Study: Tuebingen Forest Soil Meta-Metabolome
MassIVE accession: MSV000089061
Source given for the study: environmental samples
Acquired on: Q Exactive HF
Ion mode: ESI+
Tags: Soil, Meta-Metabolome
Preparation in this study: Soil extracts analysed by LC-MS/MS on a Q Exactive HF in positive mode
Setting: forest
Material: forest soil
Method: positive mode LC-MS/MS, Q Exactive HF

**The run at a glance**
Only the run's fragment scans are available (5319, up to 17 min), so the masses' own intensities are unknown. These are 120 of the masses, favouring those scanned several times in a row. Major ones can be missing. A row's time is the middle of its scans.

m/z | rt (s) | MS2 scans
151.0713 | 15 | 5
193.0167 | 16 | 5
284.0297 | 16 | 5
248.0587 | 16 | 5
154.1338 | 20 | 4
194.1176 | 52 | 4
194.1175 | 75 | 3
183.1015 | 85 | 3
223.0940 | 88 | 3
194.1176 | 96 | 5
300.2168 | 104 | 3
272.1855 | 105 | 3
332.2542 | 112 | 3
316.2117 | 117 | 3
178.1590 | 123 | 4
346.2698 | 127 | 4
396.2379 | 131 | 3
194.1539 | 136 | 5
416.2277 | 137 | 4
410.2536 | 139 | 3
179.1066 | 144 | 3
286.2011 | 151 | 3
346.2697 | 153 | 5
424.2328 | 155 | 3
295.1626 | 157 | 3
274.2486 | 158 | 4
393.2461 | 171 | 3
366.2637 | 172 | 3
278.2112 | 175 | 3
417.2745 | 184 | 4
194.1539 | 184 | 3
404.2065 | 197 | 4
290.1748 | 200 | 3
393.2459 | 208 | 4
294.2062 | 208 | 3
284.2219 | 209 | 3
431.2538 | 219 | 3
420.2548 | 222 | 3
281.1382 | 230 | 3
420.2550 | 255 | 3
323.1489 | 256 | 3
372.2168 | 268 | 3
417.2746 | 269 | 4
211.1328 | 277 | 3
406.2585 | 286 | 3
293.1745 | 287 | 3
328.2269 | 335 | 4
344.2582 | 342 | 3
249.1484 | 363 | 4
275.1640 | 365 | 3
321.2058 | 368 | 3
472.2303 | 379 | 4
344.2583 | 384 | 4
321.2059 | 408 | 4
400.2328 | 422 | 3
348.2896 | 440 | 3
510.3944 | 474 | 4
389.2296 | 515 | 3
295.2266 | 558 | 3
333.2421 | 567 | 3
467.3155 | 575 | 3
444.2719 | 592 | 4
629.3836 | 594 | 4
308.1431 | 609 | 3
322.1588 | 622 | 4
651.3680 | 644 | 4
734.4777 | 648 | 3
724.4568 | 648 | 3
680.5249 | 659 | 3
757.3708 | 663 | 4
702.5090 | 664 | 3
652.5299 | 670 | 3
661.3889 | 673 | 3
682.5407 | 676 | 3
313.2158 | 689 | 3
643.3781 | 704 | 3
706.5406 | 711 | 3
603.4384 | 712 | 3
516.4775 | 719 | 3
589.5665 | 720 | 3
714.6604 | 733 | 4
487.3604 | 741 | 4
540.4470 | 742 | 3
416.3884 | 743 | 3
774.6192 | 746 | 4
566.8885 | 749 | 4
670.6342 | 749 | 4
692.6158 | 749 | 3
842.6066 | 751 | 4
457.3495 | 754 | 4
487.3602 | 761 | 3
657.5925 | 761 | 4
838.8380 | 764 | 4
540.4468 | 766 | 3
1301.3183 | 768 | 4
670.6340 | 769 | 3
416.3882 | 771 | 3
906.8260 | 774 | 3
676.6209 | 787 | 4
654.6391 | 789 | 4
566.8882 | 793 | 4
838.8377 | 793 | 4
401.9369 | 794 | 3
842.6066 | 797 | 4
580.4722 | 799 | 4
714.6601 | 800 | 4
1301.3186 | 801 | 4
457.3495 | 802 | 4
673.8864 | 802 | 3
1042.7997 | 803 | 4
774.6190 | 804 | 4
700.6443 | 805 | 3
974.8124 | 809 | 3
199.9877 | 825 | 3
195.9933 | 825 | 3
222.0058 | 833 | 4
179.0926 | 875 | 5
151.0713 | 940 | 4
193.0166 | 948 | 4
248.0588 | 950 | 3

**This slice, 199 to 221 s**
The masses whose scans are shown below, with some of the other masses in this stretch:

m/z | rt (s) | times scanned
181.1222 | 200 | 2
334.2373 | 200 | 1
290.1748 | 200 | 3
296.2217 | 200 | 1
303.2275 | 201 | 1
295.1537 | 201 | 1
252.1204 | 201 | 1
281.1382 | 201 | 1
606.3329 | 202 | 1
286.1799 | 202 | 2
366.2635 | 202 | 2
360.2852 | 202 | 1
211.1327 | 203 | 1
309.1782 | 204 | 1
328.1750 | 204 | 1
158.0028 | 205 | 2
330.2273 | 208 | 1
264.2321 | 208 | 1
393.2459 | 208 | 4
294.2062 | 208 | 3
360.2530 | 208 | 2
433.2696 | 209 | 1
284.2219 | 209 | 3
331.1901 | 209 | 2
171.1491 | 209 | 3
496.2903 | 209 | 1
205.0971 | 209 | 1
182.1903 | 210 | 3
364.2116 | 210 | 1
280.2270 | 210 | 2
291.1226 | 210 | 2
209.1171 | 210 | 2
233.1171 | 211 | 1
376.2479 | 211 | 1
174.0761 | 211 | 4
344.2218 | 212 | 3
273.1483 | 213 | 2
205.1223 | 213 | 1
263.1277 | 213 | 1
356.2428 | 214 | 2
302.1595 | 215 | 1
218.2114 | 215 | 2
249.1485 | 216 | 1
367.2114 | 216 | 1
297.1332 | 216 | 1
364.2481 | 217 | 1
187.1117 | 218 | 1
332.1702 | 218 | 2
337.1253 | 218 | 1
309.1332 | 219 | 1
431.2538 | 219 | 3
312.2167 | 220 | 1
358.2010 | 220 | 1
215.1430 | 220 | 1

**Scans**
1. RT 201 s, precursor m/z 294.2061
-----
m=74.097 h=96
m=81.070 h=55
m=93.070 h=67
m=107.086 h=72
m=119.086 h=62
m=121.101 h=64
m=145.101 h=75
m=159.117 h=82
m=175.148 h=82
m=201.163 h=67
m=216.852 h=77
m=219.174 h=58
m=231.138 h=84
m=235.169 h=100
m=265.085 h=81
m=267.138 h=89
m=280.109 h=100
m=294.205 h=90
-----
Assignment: Losses from the precursor: C2H5NO2 to 219.174. By mass alone: 119.086 C9H11+, 107.086 C8H11+, 93.070 C7H9+, 81.070 C6H9+.

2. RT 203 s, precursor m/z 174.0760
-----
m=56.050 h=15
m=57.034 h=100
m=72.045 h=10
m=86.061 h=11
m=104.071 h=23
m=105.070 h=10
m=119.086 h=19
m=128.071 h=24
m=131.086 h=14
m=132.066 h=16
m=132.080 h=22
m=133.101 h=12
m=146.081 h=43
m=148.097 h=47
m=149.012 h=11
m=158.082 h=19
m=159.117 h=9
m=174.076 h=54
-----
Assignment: The ion is C7H12NO4+. Estimated probability 0.98.
Fragment ions: 174.076 C7H12NO4+ precursor; 146.081 C6H12NO3+ loss of CO; 132.066 C5H10NO3+ loss of C2H2O; 128.071 C6H10NO2+ loss of CH2O2; 104.071 C4H10NO2+ loss of C3H2O2; 86.061 C4H8NO+ loss of C3H4O3; 72.045 C3H6NO+; 57.034 C3H5O+; 56.050 C3H6N+

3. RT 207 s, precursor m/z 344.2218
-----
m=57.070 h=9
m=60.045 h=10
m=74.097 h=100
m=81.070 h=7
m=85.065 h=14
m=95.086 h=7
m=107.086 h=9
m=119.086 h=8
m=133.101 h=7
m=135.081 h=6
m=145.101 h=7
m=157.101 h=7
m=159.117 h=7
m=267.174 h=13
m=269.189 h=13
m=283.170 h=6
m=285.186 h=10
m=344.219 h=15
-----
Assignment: Ion formula probably C21H30NO3+. Estimated probability 0.79.
Fragment ions: 344.219 C21H30NO3+ precursor; 285.186 C19H25O2+ loss of C2H5NO; 283.170 C19H23O2+ loss of C2H7NO; 157.101 C12H13+; 135.081 C9H11O+; 119.086 C9H11+; 107.086 C8H11+; 95.086 C7H11+; 85.065 C5H9O+; 81.070 C6H9+; 74.097 C4H12N+; 60.045 C2H6NO+; 57.070 C4H9+

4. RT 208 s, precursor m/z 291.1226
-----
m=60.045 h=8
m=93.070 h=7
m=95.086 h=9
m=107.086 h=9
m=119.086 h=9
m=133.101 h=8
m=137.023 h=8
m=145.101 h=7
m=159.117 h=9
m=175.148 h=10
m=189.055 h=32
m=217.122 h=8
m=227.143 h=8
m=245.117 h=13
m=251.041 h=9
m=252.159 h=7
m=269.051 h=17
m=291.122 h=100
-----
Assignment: C16H19O5+; most likely C16H18O5 as [M+H]+. No structure assigned. Estimated probability 0.90.
Fragment ions: 291.122 C16H19O5+ precursor; 245.117 C15H17O3+ loss of CH2O2; 217.122 C14H17O2+ loss of C2H2O3; 189.055 C11H9O3+; 175.148 C13H19+; 137.023 C7H5O3+; 119.086 C9H11+; 107.086 C8H11+; 95.086 C7H11+; 93.070 C7H9+

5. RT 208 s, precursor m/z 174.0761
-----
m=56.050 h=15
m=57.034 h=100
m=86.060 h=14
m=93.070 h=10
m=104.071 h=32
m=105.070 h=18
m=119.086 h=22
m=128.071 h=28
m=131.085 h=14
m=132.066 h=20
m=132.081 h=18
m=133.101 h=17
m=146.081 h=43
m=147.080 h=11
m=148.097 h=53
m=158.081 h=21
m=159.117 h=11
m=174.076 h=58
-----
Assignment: The ion is C7H12NO4+. Estimated probability 0.98.
Fragment ions: 174.076 C7H12NO4+ precursor; 146.081 C6H12NO3+ loss of CO; 132.066 C5H10NO3+ loss of C2H2O; 128.071 C6H10NO2+ loss of CH2O2; 104.071 C4H10NO2+ loss of C3H2O2; 86.060 C4H8NO+ loss of C3H4O3; 57.034 C3H5O+; 56.050 C3H6N+

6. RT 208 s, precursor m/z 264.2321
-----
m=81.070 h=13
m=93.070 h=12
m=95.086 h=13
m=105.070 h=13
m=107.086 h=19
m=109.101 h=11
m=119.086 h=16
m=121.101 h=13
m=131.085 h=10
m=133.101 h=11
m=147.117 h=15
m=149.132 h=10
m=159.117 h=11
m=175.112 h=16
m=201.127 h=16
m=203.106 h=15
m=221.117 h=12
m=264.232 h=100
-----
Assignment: The ion is C17H30NO+. Estimated probability 0.95.
Fragment ions: 264.232 C17H30NO+ precursor; 149.132 C11H17+; 119.086 C9H11+; 109.101 C8H13+; 107.086 C8H11+; 105.070 C8H9+; 95.086 C7H11+; 93.070 C7H9+; 81.070 C6H9+

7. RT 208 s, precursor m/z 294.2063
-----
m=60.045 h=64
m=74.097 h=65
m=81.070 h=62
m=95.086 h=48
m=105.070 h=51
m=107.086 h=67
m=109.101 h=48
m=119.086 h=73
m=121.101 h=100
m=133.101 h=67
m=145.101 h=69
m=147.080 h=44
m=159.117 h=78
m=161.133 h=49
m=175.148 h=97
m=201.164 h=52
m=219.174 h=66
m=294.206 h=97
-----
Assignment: The ion is C17H28NO3+. Estimated probability 0.99.
Fragment ions: 294.206 C17H28NO3+ precursor; 219.174 C15H23O+ loss of C2H5NO2; 201.164 C15H21+ loss of C2H7NO3; 175.148 C13H19+; 161.133 C12H17+; 147.080 C10H11O+; 119.086 C9H11+; 109.101 C8H13+; 107.086 C8H11+; 105.070 C8H9+; 95.086 C7H11+; 81.070 C6H9+; 74.097 C4H12N+; 60.045 C2H6NO+

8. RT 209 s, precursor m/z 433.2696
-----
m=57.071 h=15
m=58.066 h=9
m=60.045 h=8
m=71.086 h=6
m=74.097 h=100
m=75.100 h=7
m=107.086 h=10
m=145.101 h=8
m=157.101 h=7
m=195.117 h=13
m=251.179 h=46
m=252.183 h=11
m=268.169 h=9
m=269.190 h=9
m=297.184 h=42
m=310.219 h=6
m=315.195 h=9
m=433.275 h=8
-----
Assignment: Ion formula probably C24H37N2O5+. Estimated probability 0.51.
Fragment ions: 433.275 C24H37N2O5+ precursor; 315.195 C20H27O3+; 297.184 C20H25O2+; 269.190 C19H25O+; 268.169 C18H22NO+; 251.179 C19H23+; 195.117 C15H15+; 157.101 C12H13+; 107.086 C8H11+; 74.097 C4H12N+; 71.086 C5H11+; 60.045 C2H6NO+; 58.066 C3H8N+; 57.071 C4H9+

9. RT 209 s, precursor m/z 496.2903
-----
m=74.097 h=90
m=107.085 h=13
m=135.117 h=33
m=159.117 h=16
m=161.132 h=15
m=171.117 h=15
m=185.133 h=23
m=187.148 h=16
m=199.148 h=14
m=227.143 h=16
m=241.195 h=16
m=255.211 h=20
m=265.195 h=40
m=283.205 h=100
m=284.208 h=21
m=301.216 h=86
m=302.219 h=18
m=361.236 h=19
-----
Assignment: Ion formula probably C26H42NO8+. Estimated probability 0.84.
Fragment ions: 301.216 C20H29O2+; 283.205 C20H27O+; 265.195 C20H25+; 255.211 C19H27+; 241.195 C18H25+; 227.143 C16H19O+; 199.148 C15H19+; 187.148 C14H19+; 185.133 C14H17+; 171.117 C13H15+; 161.132 C12H17+; 107.085 C8H11+

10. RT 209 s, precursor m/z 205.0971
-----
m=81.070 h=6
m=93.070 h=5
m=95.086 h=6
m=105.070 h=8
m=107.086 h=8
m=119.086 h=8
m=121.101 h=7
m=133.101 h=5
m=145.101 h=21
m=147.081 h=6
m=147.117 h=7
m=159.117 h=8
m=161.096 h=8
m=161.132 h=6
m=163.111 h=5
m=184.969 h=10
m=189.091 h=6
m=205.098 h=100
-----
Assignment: Ion formula probably C11H13N2O2+. Estimated probability 0.69.
Fragment ions: 205.098 C11H13N2O2+ precursor; 147.081 C10H11O+ loss of CH2N2O; 119.086 C9H11+ loss of C2H2N2O2; 107.086 C8H11+ loss of C3H2N2O2; 105.070 C8H9+; 95.086 C7H11+; 93.070 C7H9+; 81.070 C6H9+

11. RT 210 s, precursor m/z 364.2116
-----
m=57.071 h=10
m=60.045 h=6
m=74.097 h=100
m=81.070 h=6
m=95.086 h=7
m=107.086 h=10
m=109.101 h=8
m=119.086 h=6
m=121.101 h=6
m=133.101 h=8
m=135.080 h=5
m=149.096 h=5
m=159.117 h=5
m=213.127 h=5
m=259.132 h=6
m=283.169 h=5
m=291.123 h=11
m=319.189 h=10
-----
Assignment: The ion is C20H30NO5+. Estimated probability 0.98.
Fragment ions: 291.123 C16H19O5+ loss of C4H11N; 283.169 C19H23O2+; 213.127 C15H17O+; 135.080 C9H11O+; 119.086 C9H11+; 109.101 C8H13+; 107.086 C8H11+; 95.086 C7H11+; 81.070 C6H9+; 57.071 C4H9+

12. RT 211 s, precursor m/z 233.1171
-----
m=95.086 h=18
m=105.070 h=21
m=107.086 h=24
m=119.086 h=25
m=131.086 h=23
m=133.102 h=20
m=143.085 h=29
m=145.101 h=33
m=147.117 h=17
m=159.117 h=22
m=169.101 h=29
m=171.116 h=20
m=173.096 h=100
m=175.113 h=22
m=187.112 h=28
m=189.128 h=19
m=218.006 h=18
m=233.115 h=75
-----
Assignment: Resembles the [M+H]+ spectrum of Damsin (C=C1C(=O)OC2C1CCC(C)C1CCC(=O)C12C, m/z 249.1485); the precursor differs by -CH4. That gives C14H16O3 ([M+H]+). The link is tentative.
Fragment ions: 233.115 C14H17O3+ precursor; 189.128 C13H17O+ loss of CO2; 187.112 C13H15O+ loss of CH2O2; 175.113 C12H15O+ loss of C2H2O2; 173.096 C12H13O+ loss of C2H4O2; 171.116 C13H15+ loss of CH2O3; 169.101 C13H13+ loss of CH2O2 + H2O; 143.085 C11H11+ loss of C3H6O3; 119.086 C9H11+; 107.086 C8H11+; 105.070 C8H9+; 95.086 C7H11+

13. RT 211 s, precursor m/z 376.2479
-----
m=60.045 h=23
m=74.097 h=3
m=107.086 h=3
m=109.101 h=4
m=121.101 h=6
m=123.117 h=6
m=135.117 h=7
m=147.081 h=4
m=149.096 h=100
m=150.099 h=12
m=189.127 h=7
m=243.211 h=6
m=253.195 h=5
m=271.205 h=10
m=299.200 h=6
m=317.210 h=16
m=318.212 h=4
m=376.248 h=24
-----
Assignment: The ion is C22H34NO4+. Estimated probability 0.99. Class: Prenol lipids.
Fragment ions: 376.248 C22H34NO4+ precursor; 299.200 C20H27O2+ loss of C2H7NO2; 271.205 C19H27O+; 253.195 C19H25+; 243.211 C18H27+; 189.127 C13H17O+; 147.081 C10H11O+; 109.101 C8H13+; 60.045 C2H6NO+

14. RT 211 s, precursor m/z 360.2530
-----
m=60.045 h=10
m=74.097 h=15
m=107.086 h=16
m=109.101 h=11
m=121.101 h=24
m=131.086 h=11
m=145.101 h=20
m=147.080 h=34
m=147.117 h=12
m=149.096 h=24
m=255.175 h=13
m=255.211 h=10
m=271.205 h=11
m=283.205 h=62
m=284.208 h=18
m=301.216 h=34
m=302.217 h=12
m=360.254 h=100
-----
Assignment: The ion is C22H34NO3+. Estimated probability 1.00. Class: Prenol lipids.
Fragment ions: 360.254 C22H34NO3+ precursor; 283.205 C20H27O+ loss of C2H7NO2; 255.211 C19H27+; 255.175 C18H23O+; 147.080 C10H11O+; 109.101 C8H13+; 107.086 C8H11+; 74.097 C4H12N+; 60.045 C2H6NO+

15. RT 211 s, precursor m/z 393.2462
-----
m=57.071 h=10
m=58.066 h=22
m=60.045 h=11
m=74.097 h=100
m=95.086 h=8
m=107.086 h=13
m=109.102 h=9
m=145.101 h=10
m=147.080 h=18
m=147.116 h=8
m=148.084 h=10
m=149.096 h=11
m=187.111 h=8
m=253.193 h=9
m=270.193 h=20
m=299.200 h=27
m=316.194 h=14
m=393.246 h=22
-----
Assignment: The ion is C22H34NO5+. The selected precursor is its M+1 isotope peak. Estimated probability 0.93.

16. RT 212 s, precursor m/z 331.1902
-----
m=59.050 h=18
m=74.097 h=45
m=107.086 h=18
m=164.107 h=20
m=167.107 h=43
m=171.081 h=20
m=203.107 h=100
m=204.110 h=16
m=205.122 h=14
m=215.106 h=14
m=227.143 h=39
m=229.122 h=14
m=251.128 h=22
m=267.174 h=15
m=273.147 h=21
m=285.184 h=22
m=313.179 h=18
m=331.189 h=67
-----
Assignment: [M+H]+ of C20H26O4; probably 15-Hydroxy-7-oxodehydroabietic acid, CC(C)(O)c1ccc2c(c1)C(=O)CC1C(C)(C(=O)O)CCCC21C or a near isomer. Estimated probability 0.82.
Ranked candidates for C20H26O4 [M+H]+: 15-Hydroxy-7-oxodehydroabietic acid, CC(C)(O)c1ccc2c(c1)C(=O)CC1C(C)(C(=O)O)CCCC21C, p=45%; other, p=55%
Fragment ions: 331.189 C20H27O4+ precursor; 267.174 C19H23O+ loss of CH2O2 + H2O; 251.128 C14H19O4+ loss of C6H8; 227.143 C16H19O+; 215.106 C14H15O2+; 205.122 C13H17O2+; 203.107 C13H15O2+; 171.081 C12H11O+; 167.107 C10H15O2+; 107.086 C8H11+; 59.050 C3H7O+

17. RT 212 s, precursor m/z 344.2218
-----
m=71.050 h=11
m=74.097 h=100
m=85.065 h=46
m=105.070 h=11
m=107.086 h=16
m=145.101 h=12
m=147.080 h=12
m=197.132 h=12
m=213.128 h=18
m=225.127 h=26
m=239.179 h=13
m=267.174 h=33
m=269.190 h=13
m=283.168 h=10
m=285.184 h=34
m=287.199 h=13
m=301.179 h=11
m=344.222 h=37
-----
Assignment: Ion formula probably C21H30NO3+. Estimated probability 0.79.
Fragment ions: 344.222 C21H30NO3+ precursor; 285.184 C19H25O2+ loss of C2H5NO; 269.190 C19H25O+ loss of C2H5NO2; 267.174 C19H23O+ loss of C2H7NO2; 239.179 C18H23+; 225.127 C16H17O+; 213.128 C15H17O+; 197.132 C15H17+; 147.080 C10H11O+; 107.086 C8H11+; 105.070 C8H9+; 85.065 C5H9O+; 74.097 C4H12N+; 71.050 C4H7O+

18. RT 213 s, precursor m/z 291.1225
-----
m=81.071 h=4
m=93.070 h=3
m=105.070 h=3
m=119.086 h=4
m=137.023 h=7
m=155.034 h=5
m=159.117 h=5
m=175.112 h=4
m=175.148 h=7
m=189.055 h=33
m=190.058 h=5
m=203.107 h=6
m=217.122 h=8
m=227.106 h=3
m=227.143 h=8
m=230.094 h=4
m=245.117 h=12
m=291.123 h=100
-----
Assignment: C16H19O5+; most likely C16H18O5 as [M+H]+. No structure assigned. Estimated probability 0.93.
Fragment ions: 291.123 C16H19O5+ precursor; 245.117 C15H17O3+ loss of CH2O2; 230.094 C14H14O3+•; 227.106 C15H15O2+ loss of CH2O2 + H2O; 217.122 C14H17O2+ loss of C2H2O3; 203.107 C13H15O2+ loss of C3H4O3; 189.055 C11H9O3+; 175.148 C13H19+; 175.112 C12H15O+; 155.034 C7H7O4+; 137.023 C7H5O3+; 119.086 C9H11+; 105.070 C8H9+; 93.070 C7H9+; 81.071 C6H9+

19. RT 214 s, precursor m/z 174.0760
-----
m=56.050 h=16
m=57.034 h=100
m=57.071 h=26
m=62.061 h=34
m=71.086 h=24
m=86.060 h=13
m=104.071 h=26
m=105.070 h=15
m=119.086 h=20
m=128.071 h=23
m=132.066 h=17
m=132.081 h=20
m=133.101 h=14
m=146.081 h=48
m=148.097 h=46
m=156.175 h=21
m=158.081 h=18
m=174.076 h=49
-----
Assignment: The ion is C7H12NO4+. Estimated probability 0.98.
Fragment ions: 174.076 C7H12NO4+ precursor; 146.081 C6H12NO3+ loss of CO; 132.066 C5H10NO3+ loss of C2H2O; 128.071 C6H10NO2+ loss of CH2O2; 104.071 C4H10NO2+ loss of C3H2O2; 86.060 C4H8NO+ loss of C3H4O3; 71.086 C5H11+; 62.061 C2H8NO+; 57.071 C4H9+; 57.034 C3H5O+; 56.050 C3H6N+

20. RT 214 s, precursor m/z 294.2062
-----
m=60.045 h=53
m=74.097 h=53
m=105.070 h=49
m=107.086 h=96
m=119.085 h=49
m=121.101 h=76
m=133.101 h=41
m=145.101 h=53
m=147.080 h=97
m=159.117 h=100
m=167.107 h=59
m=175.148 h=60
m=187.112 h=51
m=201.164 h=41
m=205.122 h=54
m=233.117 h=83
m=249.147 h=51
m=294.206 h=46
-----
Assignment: The ion is C17H28NO3+. Estimated probability 0.99.
Fragment ions: 294.206 C17H28NO3+ precursor; 205.122 C13H17O2+ loss of C4H11NO; 201.164 C15H21+ loss of C2H7NO3; 175.148 C13H19+; 167.107 C10H15O2+; 147.080 C10H11O+; 119.085 C9H11+; 107.086 C8H11+; 105.070 C8H9+; 74.097 C4H12N+; 60.045 C2H6NO+

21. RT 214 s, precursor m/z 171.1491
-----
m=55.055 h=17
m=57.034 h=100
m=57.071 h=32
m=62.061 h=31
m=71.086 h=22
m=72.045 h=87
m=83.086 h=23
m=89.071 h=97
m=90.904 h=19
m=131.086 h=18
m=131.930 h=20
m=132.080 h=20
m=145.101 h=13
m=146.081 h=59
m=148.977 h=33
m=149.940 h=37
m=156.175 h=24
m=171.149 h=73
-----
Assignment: C9H19N2O+; most likely C9H18N2O as [M+H]+. No structure assigned. Estimated probability 0.80.
Fragment ions: 171.149 C9H19N2O+ precursor; 89.071 C3H9N2O+ loss of C6H10; 83.086 C6H11+ loss of C3H8N2O; 72.045 C3H6NO+ loss of C6H13N; 71.086 C5H11+; 62.061 C2H8NO+; 57.071 C4H9+; 57.034 C3H5O+; 55.055 C4H7+

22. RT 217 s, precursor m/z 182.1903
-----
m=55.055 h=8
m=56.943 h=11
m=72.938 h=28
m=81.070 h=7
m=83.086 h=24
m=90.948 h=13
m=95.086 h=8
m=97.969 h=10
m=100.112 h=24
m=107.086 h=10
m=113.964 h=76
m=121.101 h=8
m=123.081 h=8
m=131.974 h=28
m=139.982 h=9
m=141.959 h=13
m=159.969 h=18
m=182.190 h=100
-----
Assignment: Ion formula probably C12H24N+. Some main peaks are unassigned, so the spectrum may be mixed.

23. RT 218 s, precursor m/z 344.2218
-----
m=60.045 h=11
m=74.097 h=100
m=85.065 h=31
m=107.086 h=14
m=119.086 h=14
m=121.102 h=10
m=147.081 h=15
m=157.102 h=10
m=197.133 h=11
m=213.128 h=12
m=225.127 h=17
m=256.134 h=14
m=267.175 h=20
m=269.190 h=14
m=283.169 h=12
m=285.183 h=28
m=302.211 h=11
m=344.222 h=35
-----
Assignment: Ion formula probably C21H30NO3+. Estimated probability 0.79.
Fragment ions: 344.222 C21H30NO3+ precursor; 302.211 C19H28NO2+ loss of C2H2O; 283.169 C19H23O2+ loss of C2H7NO; 269.190 C19H25O+ loss of C2H5NO2; 267.175 C19H23O+ loss of C2H7NO2; 256.134 C16H18NO2+ loss of C5H12O; 225.127 C16H17O+; 213.128 C15H17O+; 197.133 C15H17+; 157.102 C12H13+; 147.081 C10H11O+; 119.086 C9H11+; 107.086 C8H11+; 85.065 C5H9O+; 74.097 C4H12N+; 60.045 C2H6NO+

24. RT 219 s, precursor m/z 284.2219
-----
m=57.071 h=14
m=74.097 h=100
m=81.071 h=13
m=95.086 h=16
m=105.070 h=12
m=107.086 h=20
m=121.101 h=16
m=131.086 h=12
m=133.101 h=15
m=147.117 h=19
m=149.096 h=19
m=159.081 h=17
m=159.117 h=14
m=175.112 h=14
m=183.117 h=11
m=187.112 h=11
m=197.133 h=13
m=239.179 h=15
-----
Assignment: The ion is C16H30NO3+. Estimated probability 0.99.
Fragment ions: 107.086 C8H11+; 105.070 C8H9+; 95.086 C7H11+; 81.071 C6H9+; 57.071 C4H9+

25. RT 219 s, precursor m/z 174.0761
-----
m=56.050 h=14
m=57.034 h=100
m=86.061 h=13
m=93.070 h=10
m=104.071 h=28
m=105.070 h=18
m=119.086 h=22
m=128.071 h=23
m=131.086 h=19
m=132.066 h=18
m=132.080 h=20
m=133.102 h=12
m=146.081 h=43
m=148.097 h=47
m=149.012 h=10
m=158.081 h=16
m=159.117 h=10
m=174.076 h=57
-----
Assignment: The ion is C7H12NO4+. Estimated probability 0.98.
Fragment ions: 174.076 C7H12NO4+ precursor; 146.081 C6H12NO3+ loss of CO; 132.066 C5H10NO3+ loss of C2H2O; 128.071 C6H10NO2+ loss of CH2O2; 104.071 C4H10NO2+ loss of C3H2O2; 86.061 C4H8NO+ loss of C3H4O3; 57.034 C3H5O+; 56.050 C3H6N+

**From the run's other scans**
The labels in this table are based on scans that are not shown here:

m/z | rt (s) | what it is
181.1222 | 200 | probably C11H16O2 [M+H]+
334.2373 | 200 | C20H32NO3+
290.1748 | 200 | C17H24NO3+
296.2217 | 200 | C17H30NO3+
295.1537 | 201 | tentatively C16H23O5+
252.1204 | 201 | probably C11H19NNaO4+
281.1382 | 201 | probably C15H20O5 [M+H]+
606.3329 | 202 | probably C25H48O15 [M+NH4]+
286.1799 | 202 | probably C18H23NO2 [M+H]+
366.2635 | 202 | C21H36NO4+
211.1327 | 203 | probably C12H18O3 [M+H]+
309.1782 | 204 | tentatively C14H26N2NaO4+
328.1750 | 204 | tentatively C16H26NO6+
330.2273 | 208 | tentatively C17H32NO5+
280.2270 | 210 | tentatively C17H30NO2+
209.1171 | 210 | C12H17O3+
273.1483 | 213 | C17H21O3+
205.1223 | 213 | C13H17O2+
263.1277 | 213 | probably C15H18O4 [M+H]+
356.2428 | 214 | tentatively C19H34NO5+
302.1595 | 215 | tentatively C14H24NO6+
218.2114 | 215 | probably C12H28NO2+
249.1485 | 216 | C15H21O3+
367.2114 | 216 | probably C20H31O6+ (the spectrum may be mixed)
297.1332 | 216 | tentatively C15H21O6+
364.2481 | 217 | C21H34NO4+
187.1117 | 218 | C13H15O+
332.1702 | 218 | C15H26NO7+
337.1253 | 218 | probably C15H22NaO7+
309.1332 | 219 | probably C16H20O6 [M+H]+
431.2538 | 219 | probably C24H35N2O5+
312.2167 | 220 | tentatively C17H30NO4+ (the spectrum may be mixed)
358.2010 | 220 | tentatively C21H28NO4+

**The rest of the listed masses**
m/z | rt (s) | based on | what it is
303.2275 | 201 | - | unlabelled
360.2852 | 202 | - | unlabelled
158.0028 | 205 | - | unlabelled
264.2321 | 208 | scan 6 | C17H30NO+
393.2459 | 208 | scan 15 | perhaps an isotope peak of C22H34NO5+
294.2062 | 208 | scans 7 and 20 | C17H28NO3+
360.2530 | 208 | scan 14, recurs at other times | C22H34NO3+ (perhaps background, or a peak's tail)
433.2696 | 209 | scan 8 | tentatively C24H37N2O5+
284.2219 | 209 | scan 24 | C16H30NO3+
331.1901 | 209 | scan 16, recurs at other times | likely 15-Hydroxy-7-oxodehydroabietic acid or an isomer, C20H26O4 [M+H]+ (perhaps background, or a peak's tail)
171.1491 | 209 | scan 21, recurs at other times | probably C9H18N2O [M+H]+ (perhaps background, or a peak's tail)
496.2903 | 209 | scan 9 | tentatively C26H42NO8+
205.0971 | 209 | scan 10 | tentatively C11H13N2O2+
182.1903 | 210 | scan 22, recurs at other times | tentatively C12H24N+ (the spectrum may be mixed) (perhaps background, or a peak's tail)
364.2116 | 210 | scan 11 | C20H30NO5+
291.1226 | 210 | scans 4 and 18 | probably C16H18O5 [M+H]+
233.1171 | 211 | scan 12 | probably C14H16O3 [M+H]+
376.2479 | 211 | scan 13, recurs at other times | C22H34NO4+ (perhaps background, or a peak's tail)
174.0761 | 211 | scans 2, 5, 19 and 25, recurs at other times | C7H12NO4+ (perhaps background, or a peak's tail)
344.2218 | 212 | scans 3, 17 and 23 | tentatively C21H30NO3+
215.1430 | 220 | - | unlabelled